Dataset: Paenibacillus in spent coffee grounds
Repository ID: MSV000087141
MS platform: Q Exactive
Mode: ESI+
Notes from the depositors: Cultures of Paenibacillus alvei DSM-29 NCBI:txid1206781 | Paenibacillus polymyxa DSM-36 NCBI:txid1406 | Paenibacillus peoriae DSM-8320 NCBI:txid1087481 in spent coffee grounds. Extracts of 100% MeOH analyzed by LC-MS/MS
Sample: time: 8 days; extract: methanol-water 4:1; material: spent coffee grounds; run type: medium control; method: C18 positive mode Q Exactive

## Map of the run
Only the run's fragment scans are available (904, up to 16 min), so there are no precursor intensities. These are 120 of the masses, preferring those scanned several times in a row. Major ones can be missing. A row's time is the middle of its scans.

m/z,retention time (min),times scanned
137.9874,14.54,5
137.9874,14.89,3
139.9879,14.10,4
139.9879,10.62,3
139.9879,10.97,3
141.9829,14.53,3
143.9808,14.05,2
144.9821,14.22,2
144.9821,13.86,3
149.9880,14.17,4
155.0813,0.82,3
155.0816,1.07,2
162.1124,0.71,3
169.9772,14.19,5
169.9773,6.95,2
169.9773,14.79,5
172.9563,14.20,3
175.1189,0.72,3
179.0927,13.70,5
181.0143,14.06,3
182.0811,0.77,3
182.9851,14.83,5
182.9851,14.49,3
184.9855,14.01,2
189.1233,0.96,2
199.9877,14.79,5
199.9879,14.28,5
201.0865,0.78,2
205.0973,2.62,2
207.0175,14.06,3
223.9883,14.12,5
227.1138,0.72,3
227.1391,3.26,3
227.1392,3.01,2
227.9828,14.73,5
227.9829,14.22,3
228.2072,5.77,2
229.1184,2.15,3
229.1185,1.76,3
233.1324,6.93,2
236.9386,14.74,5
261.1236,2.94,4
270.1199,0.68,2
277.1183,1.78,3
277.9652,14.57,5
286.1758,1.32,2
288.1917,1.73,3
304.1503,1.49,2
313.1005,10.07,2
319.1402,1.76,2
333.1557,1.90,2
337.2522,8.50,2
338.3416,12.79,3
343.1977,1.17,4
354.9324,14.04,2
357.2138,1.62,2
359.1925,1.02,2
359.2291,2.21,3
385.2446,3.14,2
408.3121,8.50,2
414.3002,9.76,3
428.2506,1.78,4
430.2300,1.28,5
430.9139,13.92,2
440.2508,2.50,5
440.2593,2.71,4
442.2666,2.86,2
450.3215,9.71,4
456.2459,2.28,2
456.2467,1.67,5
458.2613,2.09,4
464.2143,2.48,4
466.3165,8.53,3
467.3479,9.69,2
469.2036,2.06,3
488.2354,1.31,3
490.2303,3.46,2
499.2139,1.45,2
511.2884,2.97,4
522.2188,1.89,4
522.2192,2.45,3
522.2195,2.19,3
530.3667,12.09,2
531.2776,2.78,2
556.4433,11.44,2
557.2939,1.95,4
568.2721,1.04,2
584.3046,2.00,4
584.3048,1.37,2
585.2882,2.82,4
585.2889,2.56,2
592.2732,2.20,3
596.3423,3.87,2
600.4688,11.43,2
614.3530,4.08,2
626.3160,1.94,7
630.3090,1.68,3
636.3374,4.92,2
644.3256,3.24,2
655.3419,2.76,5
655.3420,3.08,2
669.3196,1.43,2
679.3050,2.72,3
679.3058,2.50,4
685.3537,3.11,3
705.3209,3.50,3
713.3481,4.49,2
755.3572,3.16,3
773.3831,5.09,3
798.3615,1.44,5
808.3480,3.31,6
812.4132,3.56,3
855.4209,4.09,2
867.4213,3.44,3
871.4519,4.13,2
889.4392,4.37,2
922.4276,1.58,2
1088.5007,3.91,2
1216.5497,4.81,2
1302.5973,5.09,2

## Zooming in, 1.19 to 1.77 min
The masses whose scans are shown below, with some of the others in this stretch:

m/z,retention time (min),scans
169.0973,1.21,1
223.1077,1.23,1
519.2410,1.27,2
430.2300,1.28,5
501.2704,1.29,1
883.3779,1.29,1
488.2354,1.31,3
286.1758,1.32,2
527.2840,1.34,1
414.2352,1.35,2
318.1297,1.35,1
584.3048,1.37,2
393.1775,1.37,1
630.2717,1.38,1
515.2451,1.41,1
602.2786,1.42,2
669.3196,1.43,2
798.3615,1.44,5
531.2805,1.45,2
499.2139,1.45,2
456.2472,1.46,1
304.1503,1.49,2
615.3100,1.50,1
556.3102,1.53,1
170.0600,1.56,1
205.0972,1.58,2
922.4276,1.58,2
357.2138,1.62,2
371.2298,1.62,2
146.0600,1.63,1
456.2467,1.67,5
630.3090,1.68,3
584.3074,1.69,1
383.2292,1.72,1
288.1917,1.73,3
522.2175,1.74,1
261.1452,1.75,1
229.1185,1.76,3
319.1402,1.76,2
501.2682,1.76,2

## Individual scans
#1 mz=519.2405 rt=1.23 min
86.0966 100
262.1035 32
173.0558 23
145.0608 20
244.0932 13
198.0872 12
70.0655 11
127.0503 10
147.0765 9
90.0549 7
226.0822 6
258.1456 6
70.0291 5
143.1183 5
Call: C20H35N6O10+; most likely C20H34N6O10 as [M+H]+. No structure assigned. Confidence 0.97. Likely class: Polypeptides.
Annotated peaks:
70.0291 C3H4NO+
70.0655 C4H8N+
86.0966 C5H12N+
90.0549 C3H8NO2+
127.0503 C5H7N2O2+
143.1183 C7H15N2O+
145.0608 C5H9N2O3+
147.0765 C5H11N2O3+
173.0558 C6H9N2O4+
198.0872 C8H12N3O3+
226.0822 C9H12N3O4+
244.0932 C9H14N3O5+
258.1456 C11H20N3O4+
262.1035 C9H16N3O6+

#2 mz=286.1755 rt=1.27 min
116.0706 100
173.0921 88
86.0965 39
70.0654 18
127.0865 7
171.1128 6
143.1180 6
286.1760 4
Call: Small ions: 173.0921 C7H13N2O3+, 171.1128 C8H15N2O2+, 143.1180 C7H15N2O+, 127.0865 C6H11N2O+, 116.0706 C5H10NO2+, 86.0965 C5H12N+, 70.0654 C4H8N+. Commonly read as 86.0965 (leucine or isoleucine immonium), 70.0654 (proline immonium), though other structures fit. Formula candidates: C13H24N3O4+ 0.30. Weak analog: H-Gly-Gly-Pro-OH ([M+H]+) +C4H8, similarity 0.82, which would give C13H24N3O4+.

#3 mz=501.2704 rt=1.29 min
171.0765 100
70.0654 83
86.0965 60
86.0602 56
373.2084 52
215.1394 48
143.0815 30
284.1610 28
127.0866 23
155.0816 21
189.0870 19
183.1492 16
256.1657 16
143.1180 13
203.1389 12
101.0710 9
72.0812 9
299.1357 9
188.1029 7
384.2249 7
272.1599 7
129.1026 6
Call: Small ions: 171.0765 C7H11N2O3+, 155.0816 C7H11N2O2+, 143.1180 C7H15N2O+, 143.0815 C6H11N2O2+, 129.1026 C6H13N2O+, 127.0866 C6H11N2O+, 101.0710 C4H9N2O+, 86.0965 C5H12N+, 86.0602 C4H8NO+, 72.0812 C4H10N+, 70.0654 C4H8N+. Commonly read as 86.0965 (leucine or isoleucine immonium), 70.0654 (proline immonium), though other structures fit. Formula candidates: C26H37N4O6+ 0.30.

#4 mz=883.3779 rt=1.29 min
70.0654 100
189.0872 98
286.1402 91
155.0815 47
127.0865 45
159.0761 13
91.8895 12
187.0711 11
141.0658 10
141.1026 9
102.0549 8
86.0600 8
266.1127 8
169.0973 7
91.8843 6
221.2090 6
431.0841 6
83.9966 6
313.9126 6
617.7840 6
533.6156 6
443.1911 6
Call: Small ions: 169.0973 C8H13N2O2+, 159.0761 C6H11N2O3+, 155.0815 C7H11N2O2+, 141.1026 C7H13N2O+, 141.0658 C6H9N2O2+, 127.0865 C6H11N2O+, 102.0549 C4H8NO2+, 86.0600 C4H8NO+, 70.0654 C4H8N+. Commonly read as 70.0654 (proline immonium), though other structures fit.

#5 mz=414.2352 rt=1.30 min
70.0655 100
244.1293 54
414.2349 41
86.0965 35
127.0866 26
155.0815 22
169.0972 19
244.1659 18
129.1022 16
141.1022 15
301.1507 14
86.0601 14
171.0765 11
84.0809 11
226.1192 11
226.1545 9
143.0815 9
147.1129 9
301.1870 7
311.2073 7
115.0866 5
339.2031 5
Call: C18H32N5O6+; most likely C18H31N5O6 as [M+H]+. No structure assigned. Confidence 0.97. Likely class: Polypeptides.
Annotated peaks:
70.0655 C4H8N+
84.0809 C5H10N+
86.0601 C4H8NO+
86.0965 C5H12N+
115.0866 C5H11N2O+
127.0866 C6H11N2O+
129.1022 C6H13N2O+
141.1022 C7H13N2O+
143.0815 C6H11N2O2+
147.1129 C6H15N2O2+
155.0815 C7H11N2O2+
169.0972 C8H13N2O2+
171.0765 C7H11N2O3+
226.1192 C10H16N3O3+
226.1545 C11H20N3O2+
244.1293 C10H18N3O4+
244.1659 C11H22N3O3+
301.1507 C12H21N4O5+
301.1870 C13H25N4O4+
311.2073 C15H27N4O3+
339.2031 C16H27N4O4+
414.2349 precursor
Chance of each structure for C18H31N5O6 [M+H]+:
CCC(C)C(N)C(=O)NCC(=O)N1CCCC1C(=O)NC(C)C(=O)NCC(=O)O (in silico), p=0.22
none of these, p=0.78

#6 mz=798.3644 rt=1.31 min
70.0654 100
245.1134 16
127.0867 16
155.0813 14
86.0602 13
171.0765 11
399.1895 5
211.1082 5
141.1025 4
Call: Small ions: 171.0765 C7H11N2O3+, 155.0813 C7H11N2O2+, 127.0867 C6H11N2O+, 86.0602 C4H8NO+, 70.0654 C4H8N+. Commonly read as 70.0654 (proline immonium), though other structures fit.

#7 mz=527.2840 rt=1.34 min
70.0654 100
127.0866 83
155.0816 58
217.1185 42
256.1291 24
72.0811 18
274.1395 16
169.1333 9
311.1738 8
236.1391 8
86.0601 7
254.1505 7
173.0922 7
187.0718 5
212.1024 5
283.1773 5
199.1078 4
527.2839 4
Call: Best ion formula, uncertain: C23H39N6O8+. Confidence 0.70.
Annotated peaks:
70.0654 C4H8N+
72.0811 C4H10N+
86.0601 C4H8NO+
127.0866 C6H11N2O+
155.0816 C7H11N2O2+
169.1333 C9H17N2O+
173.0922 C7H13N2O3+
199.1078 C9H15N2O3+
212.1024 C9H14N3O3+
217.1185 C9H17N2O4+
236.1391 C12H18N3O2+
254.1505 C12H20N3O3+
256.1291 C11H18N3O4+
274.1395 C11H20N3O5+
283.1773 C13H23N4O3+
527.2839 precursor

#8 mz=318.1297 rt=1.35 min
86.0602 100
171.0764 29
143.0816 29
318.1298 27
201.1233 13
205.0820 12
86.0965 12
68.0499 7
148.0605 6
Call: Ion formula C12H20N3O7+; adduct and structure open. Confidence 1.00.
Annotated peaks:
68.0499 C4H6N+
86.0602 C4H8NO+
86.0965 C5H12N+
143.0816 C6H11N2O2+
148.0605 C5H10NO4+
171.0764 C7H11N2O3+
201.1233 C9H17N2O3+
205.0820 C7H13N2O5+
318.1298 precursor

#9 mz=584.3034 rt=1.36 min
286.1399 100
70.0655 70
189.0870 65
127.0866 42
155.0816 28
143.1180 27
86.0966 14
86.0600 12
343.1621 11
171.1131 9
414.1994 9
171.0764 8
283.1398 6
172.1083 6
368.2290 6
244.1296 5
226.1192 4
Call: Best ion formula, uncertain: C25H42N7O9+. Confidence 0.70.
Annotated peaks:
70.0655 C4H8N+
86.0600 C4H8NO+
86.0966 C5H12N+
127.0866 C6H11N2O+
143.1180 C7H15N2O+
155.0816 C7H11N2O2+
171.0764 C7H11N2O3+
171.1131 C8H15N2O2+
172.1083 C7H14N3O2+
189.0870 C7H13N2O4+
226.1192 C10H16N3O3+
283.1398 C12H19N4O4+
286.1399 C12H20N3O5+
343.1621 C14H23N4O6+
414.1994 C17H28N5O7+

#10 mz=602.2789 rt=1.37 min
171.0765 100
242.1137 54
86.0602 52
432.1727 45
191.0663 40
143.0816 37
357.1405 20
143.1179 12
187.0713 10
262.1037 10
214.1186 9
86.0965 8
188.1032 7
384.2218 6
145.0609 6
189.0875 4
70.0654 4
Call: C24H40N7O11+; most likely C24H39N7O11 as [M+H]+. No structure assigned. Confidence 0.98.
Annotated peaks:
70.0654 C4H8N+
86.0602 C4H8NO+
86.0965 C5H12N+
143.0816 C6H11N2O2+
143.1179 C7H15N2O+
145.0609 C5H9N2O3+
171.0765 C7H11N2O3+
187.0713 C7H11N2O4+
188.1032 C7H14N3O3+
191.0663 C6H11N2O5+
214.1186 C9H16N3O3+
242.1137 C10H16N3O4+
262.1037 C9H16N3O6+
357.1405 C14H21N4O7+
432.1727 C16H26N5O9+

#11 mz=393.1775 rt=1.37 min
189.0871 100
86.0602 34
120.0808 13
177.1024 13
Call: C18H25N4O6+; most likely C18H24N4O6 as [M+H]+. No structure assigned. Confidence 1.00. Likely class: Carboxylic acids and derivatives.
Annotated peaks:
86.0602 C4H8NO+
120.0808 C8H10N+
177.1024 C10H13N2O+
189.0871 C7H13N2O4+
Chance of each structure for C18H24N4O6 [M+H]+:
NC(Cc1ccccc1)C(=O)NCC(=O)N1CC(O)CC1C(=O)NCC(=O)O (in silico), p=0.19
NCC(=O)NC(Cc1ccccc1)C(=O)N1CC(O)CC1C(=O)NCC(=O)O (in silico), p=0.03
none of these, p=0.78

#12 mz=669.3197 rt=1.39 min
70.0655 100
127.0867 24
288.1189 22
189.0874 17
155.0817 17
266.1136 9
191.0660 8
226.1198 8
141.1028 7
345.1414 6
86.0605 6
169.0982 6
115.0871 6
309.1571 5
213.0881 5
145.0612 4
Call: Small ions: 155.0817 C7H11N2O2+, 141.1028 C7H13N2O+, 127.0867 C6H11N2O+, 115.0871 C5H11N2O+, 86.0605 C4H8NO+, 70.0655 C4H8N+. Commonly read as 70.0655 (proline immonium), though other structures fit.

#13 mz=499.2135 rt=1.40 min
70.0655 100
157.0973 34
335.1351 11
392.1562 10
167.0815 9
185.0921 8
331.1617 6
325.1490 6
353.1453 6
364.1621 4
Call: C20H31N6O9+; most likely C20H30N6O9 as [M+H]+. No structure assigned. Confidence 0.92. Likely class: Polypeptides.
Annotated peaks:
70.0655 C4H8N+
157.0973 C7H13N2O2+
167.0815 C8H11N2O2+
185.0921 C8H13N2O3+
325.1490 C13H25O9+
331.1617 C13H23N4O6+
335.1351 C15H19N4O5+
353.1453 C15H21N4O6+
364.1621 C16H22N5O5+
392.1562 C17H22N5O6+
Chance of each structure for C20H30N6O9 [M+H]+:
CC(NC(=O)CNC(=O)C(CO)NC(=O)C1CCCN1C(=O)CNC(=O)C1CCC(=O)N1)C(=O)O (in silico), p=0.20
none of these, p=0.80

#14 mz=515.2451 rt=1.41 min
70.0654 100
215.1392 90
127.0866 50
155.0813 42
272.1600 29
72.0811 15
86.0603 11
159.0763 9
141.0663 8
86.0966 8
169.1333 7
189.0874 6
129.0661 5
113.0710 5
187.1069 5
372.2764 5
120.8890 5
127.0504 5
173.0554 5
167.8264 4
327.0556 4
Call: Small ions: 169.1333 C9H17N2O+, 159.0763 C6H11N2O3+, 155.0813 C7H11N2O2+, 141.0663 C6H9N2O2+, 129.0661 C5H9N2O2+, 127.0866 C6H11N2O+, 113.0710 C5H9N2O+, 86.0966 C5H12N+, 86.0603 C4H8NO+, 72.0811 C4H10N+, 70.0654 C4H8N+. Commonly read as 70.0654 (proline immonium), though other structures fit. Formula candidates: C20H39N2O13+ 0.48.

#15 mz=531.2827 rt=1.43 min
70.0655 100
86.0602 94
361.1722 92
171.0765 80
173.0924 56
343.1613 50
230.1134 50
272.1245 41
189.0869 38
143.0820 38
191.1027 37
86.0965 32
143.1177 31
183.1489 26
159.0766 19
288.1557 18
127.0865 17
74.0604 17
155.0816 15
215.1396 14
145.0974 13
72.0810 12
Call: Small ions: 173.0924 C7H13N2O3+, 171.0765 C7H11N2O3+, 159.0766 C6H11N2O3+, 155.0816 C7H11N2O2+, 145.0974 C6H13N2O2+, 143.1177 C7H15N2O+, 143.0820 C6H11N2O2+, 127.0865 C6H11N2O+, 86.0965 C5H12N+, 86.0602 C4H8NO+, 74.0604 C3H8NO+, 72.0810 C4H10N+, 70.0655 C4H8N+. Commonly read as 86.0965 (leucine or isoleucine immonium), 70.0655 (proline immonium), though other structures fit.

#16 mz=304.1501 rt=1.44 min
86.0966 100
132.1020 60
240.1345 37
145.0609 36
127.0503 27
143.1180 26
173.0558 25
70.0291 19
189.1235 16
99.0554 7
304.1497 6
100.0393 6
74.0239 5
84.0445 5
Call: C12H22N3O6+; most likely C12H21N3O6 as [M+H]+. No structure assigned. Confidence 1.00. Likely class: Polypeptides.
Annotated peaks:
70.0291 C3H4NO+
74.0239 C2H4NO2+
84.0445 C4H6NO+
86.0966 C5H12N+
99.0554 C4H7N2O+
100.0393 C4H6NO2+
127.0503 C5H7N2O2+
132.1020 C6H14NO2+
143.1180 C7H15N2O+
145.0609 C5H9N2O3+
173.0558 C6H9N2O4+
189.1235 C8H17N2O3+
240.1345 C11H18N3O3+
304.1497 precursor
Chance of each structure for C12H21N3O6 [M+H]+:
Asp-Gly-Leu, CC(C)CC(NC(=O)CNC(=O)C(N)CC(=O)O)C(=O)O, p=0.17
Asp-Gly-Ile, CCC(C)C(NC(=O)CNC(=O)C(N)CC(=O)O)C(=O)O, p=0.09
none of these, p=0.74

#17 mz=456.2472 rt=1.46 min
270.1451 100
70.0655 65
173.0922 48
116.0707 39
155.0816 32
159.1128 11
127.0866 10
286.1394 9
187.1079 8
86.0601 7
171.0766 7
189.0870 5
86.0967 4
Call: C20H34N5O7+; most likely C20H33N5O7 as [M+H]+. No structure assigned. Confidence 0.99. Likely class: Polypeptides.
Annotated peaks:
70.0655 C4H8N+
86.0601 C4H8NO+
86.0967 C5H12N+
116.0707 C5H10NO2+
127.0866 C6H11N2O+
155.0816 C7H11N2O2+
159.1128 C7H15N2O2+
171.0766 C7H11N2O3+
173.0922 C7H13N2O3+
187.1079 C8H15N2O3+
189.0870 C7H13N2O4+
270.1451 C12H20N3O4+
286.1394 C12H20N3O5+

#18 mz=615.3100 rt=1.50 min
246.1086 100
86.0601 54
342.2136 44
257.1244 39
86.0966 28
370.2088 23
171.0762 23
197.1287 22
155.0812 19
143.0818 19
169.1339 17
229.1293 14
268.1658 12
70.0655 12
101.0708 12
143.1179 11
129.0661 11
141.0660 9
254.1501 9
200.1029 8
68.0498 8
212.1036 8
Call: Best ion formula, uncertain: C25H43N8O10+. Confidence 0.65.
Annotated peaks:
68.0498 C4H6N+
70.0655 C4H8N+
86.0601 C4H8NO+
86.0966 C5H12N+
101.0708 C4H9N2O+
129.0661 C5H9N2O2+
141.0660 C6H9N2O2+
143.0818 C6H11N2O2+
143.1179 C7H15N2O+
155.0812 C7H11N2O2+
169.1339 C9H17N2O+
171.0762 C7H11N2O3+
197.1287 C10H17N2O2+
200.1029 C8H14N3O3+
212.1036 C9H14N3O3+
229.1293 C9H17N4O3+
246.1086 C9H16N3O5+
254.1501 C12H20N3O3+
257.1244 C10H17N4O4+
268.1658 C13H22N3O3+
342.2136 C15H28N5O4+
370.2088 C16H28N5O5+

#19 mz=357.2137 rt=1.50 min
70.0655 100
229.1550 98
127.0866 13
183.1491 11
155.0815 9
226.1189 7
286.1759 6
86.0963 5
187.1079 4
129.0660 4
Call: Ion formula C16H29N4O5+; adduct and structure open. Confidence 1.00. Likely class: Polypeptides. May be an in-source fragment.
Annotated peaks:
70.0655 C4H8N+
86.0963 C5H12N+
127.0866 C6H11N2O+
129.0660 C5H9N2O2+
155.0815 C7H11N2O2+
183.1491 C10H19N2O+
187.1079 C8H15N2O3+
226.1189 C10H16N3O3+
229.1550 C11H21N2O3+
286.1759 C13H24N3O4+

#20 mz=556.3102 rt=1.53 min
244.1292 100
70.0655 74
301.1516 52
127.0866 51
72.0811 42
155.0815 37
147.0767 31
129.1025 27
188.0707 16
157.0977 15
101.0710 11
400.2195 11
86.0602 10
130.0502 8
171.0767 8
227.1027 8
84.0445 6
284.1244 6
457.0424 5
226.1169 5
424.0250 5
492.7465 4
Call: C24H42N7O8+; most likely C24H41N7O8 as [M+H]+. No structure assigned. Confidence 0.93.
Annotated peaks:
70.0655 C4H8N+
72.0811 C4H10N+
84.0445 C4H6NO+
86.0602 C4H8NO+
101.0710 C4H9N2O+
127.0866 C6H11N2O+
129.1025 C6H13N2O+
130.0502 C5H8NO3+
147.0767 C5H11N2O3+
155.0815 C7H11N2O2+
157.0977 C7H13N2O2+
171.0767 C7H11N2O3+
188.0707 C11H10NO2+
227.1027 C10H15N2O4+
244.1292 C10H18N3O4+
284.1244 C12H18N3O5+
301.1516 C12H21N4O5+
400.2195 C17H30N5O6+

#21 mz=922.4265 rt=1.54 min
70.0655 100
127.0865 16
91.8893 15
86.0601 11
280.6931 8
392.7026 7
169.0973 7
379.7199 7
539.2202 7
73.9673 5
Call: Small ions: 169.0973 C8H13N2O2+, 127.0865 C6H11N2O+, 86.0601 C4H8NO+, 70.0655 C4H8N+. Commonly read as 70.0655 (proline immonium), though other structures fit.

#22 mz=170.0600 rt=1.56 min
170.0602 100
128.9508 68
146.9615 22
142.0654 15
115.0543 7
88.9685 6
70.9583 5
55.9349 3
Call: Tentatively Indoleacrylic acid, O=C(O)C=Cc1c[nH]c2ccccc12 (C11H9NO2, [M+H-H2O]+).

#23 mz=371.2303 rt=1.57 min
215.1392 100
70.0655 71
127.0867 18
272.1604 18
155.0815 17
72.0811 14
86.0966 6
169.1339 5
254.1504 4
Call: C17H31N4O5+; most likely C17H30N4O5 as [M+H]+. No structure assigned. Confidence 0.97. Likely class: Polypeptides.
Annotated peaks:
70.0655 C4H8N+
72.0811 C4H10N+
86.0966 C5H12N+
127.0867 C6H11N2O+
155.0815 C7H11N2O2+
169.1339 C9H17N2O+
215.1392 C10H19N2O3+
254.1504 C12H20N3O3+
272.1604 C12H22N3O4+
Chance of each structure for C17H30N4O5 [M+H]+:
CC(C)C(NC(=O)C1CCCN1C(=O)C(NC(=O)CN)C(C)C)C(=O)O (in silico), p=0.21
none of these, p=0.79

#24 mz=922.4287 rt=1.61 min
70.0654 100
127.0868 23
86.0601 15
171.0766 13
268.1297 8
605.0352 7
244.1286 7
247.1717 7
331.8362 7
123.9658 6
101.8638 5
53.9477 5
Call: Small ions: 171.0766 C7H11N2O3+, 127.0868 C6H11N2O+, 86.0601 C4H8NO+, 70.0654 C4H8N+. Commonly read as 70.0654 (proline immonium), though other structures fit.

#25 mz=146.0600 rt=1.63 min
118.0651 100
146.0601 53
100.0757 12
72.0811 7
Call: Ion formula C9H8NO+; adduct and structure open. A better scan would help confirm this. Confidence 0.98.
Annotated peaks:
118.0651 C8H8N+
146.0601 precursor

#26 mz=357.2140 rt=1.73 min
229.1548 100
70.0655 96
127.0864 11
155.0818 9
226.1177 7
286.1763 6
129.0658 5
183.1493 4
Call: [M+H]+ of C16H28N4O5; a weak lead is CCC(C)C(NC(=O)C1CCCN1C(=O)CNC(=O)C(C)N)C(=O)O or something close to it. Confidence 0.52. Likely class: Polypeptides.
Annotated peaks:
70.0655 C4H8N+
127.0864 C6H11N2O+
129.0658 C5H9N2O2+
155.0818 C7H11N2O2+
183.1493 C10H19N2O+
226.1177 C10H16N3O3+
229.1548 C11H21N2O3+
286.1763 C13H24N3O4+
Chance of each structure for C16H28N4O5 [M+H]+:
CCC(C)C(NC(=O)C1CCCN1C(=O)CNC(=O)C(C)N)C(=O)O, p=0.24
CC(C)CC(NC(=O)C1CCCN1C(=O)CNC(=O)C(C)N)C(=O)O (in silico), p=0.03
none of these, p=0.73

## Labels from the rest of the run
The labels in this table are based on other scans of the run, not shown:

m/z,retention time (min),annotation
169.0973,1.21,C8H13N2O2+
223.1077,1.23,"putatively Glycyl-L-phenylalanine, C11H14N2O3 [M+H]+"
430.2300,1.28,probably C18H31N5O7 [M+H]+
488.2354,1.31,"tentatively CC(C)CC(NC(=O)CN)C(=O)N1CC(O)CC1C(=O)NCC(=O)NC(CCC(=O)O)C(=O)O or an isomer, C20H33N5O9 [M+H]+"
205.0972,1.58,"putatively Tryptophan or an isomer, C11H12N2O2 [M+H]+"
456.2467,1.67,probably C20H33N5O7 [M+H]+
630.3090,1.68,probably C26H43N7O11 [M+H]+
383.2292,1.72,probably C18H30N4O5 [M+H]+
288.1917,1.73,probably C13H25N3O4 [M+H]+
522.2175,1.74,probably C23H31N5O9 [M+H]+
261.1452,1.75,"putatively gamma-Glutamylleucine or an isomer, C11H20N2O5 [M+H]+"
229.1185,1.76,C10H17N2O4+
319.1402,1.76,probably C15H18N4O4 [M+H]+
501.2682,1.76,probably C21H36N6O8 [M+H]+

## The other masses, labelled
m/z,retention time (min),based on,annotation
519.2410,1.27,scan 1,probably C20H34N6O10 [M+H]+
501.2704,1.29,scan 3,unassigned
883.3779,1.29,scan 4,unassigned
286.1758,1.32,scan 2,unassigned
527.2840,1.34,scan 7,tentatively C23H39N6O8+
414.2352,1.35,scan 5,probably C18H31N5O6 [M+H]+
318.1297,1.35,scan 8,C12H20N3O7+
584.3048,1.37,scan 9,tentatively C25H42N7O9+
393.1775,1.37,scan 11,probably C18H24N4O6 [M+H]+
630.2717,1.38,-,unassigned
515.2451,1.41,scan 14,unassigned
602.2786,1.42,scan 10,probably C24H39N7O11 [M+H]+
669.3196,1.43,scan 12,unassigned
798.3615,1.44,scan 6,unassigned
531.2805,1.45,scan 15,unassigned
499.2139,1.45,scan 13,probably C20H30N6O9 [M+H]+
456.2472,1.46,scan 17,probably C20H33N5O7 [M+H]+
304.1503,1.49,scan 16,probably C12H21N3O6 [M+H]+
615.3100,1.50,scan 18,tentatively C25H43N8O10+
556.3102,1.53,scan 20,probably C24H41N7O8 [M+H]+
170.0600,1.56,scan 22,"tentatively Indoleacrylic acid, C11H9NO2 [M+H-H2O]+"
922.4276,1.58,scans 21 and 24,unassigned
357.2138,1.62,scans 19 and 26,"tentatively CCC(C)C(NC(=O)C1CCCN1C(=O)CNC(=O)C(C)N)C(=O)O or an isomer, C16H28N4O5 [M+H]+"
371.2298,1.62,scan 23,probably C17H30N4O5 [M+H]+
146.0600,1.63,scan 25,probably C9H8NO+
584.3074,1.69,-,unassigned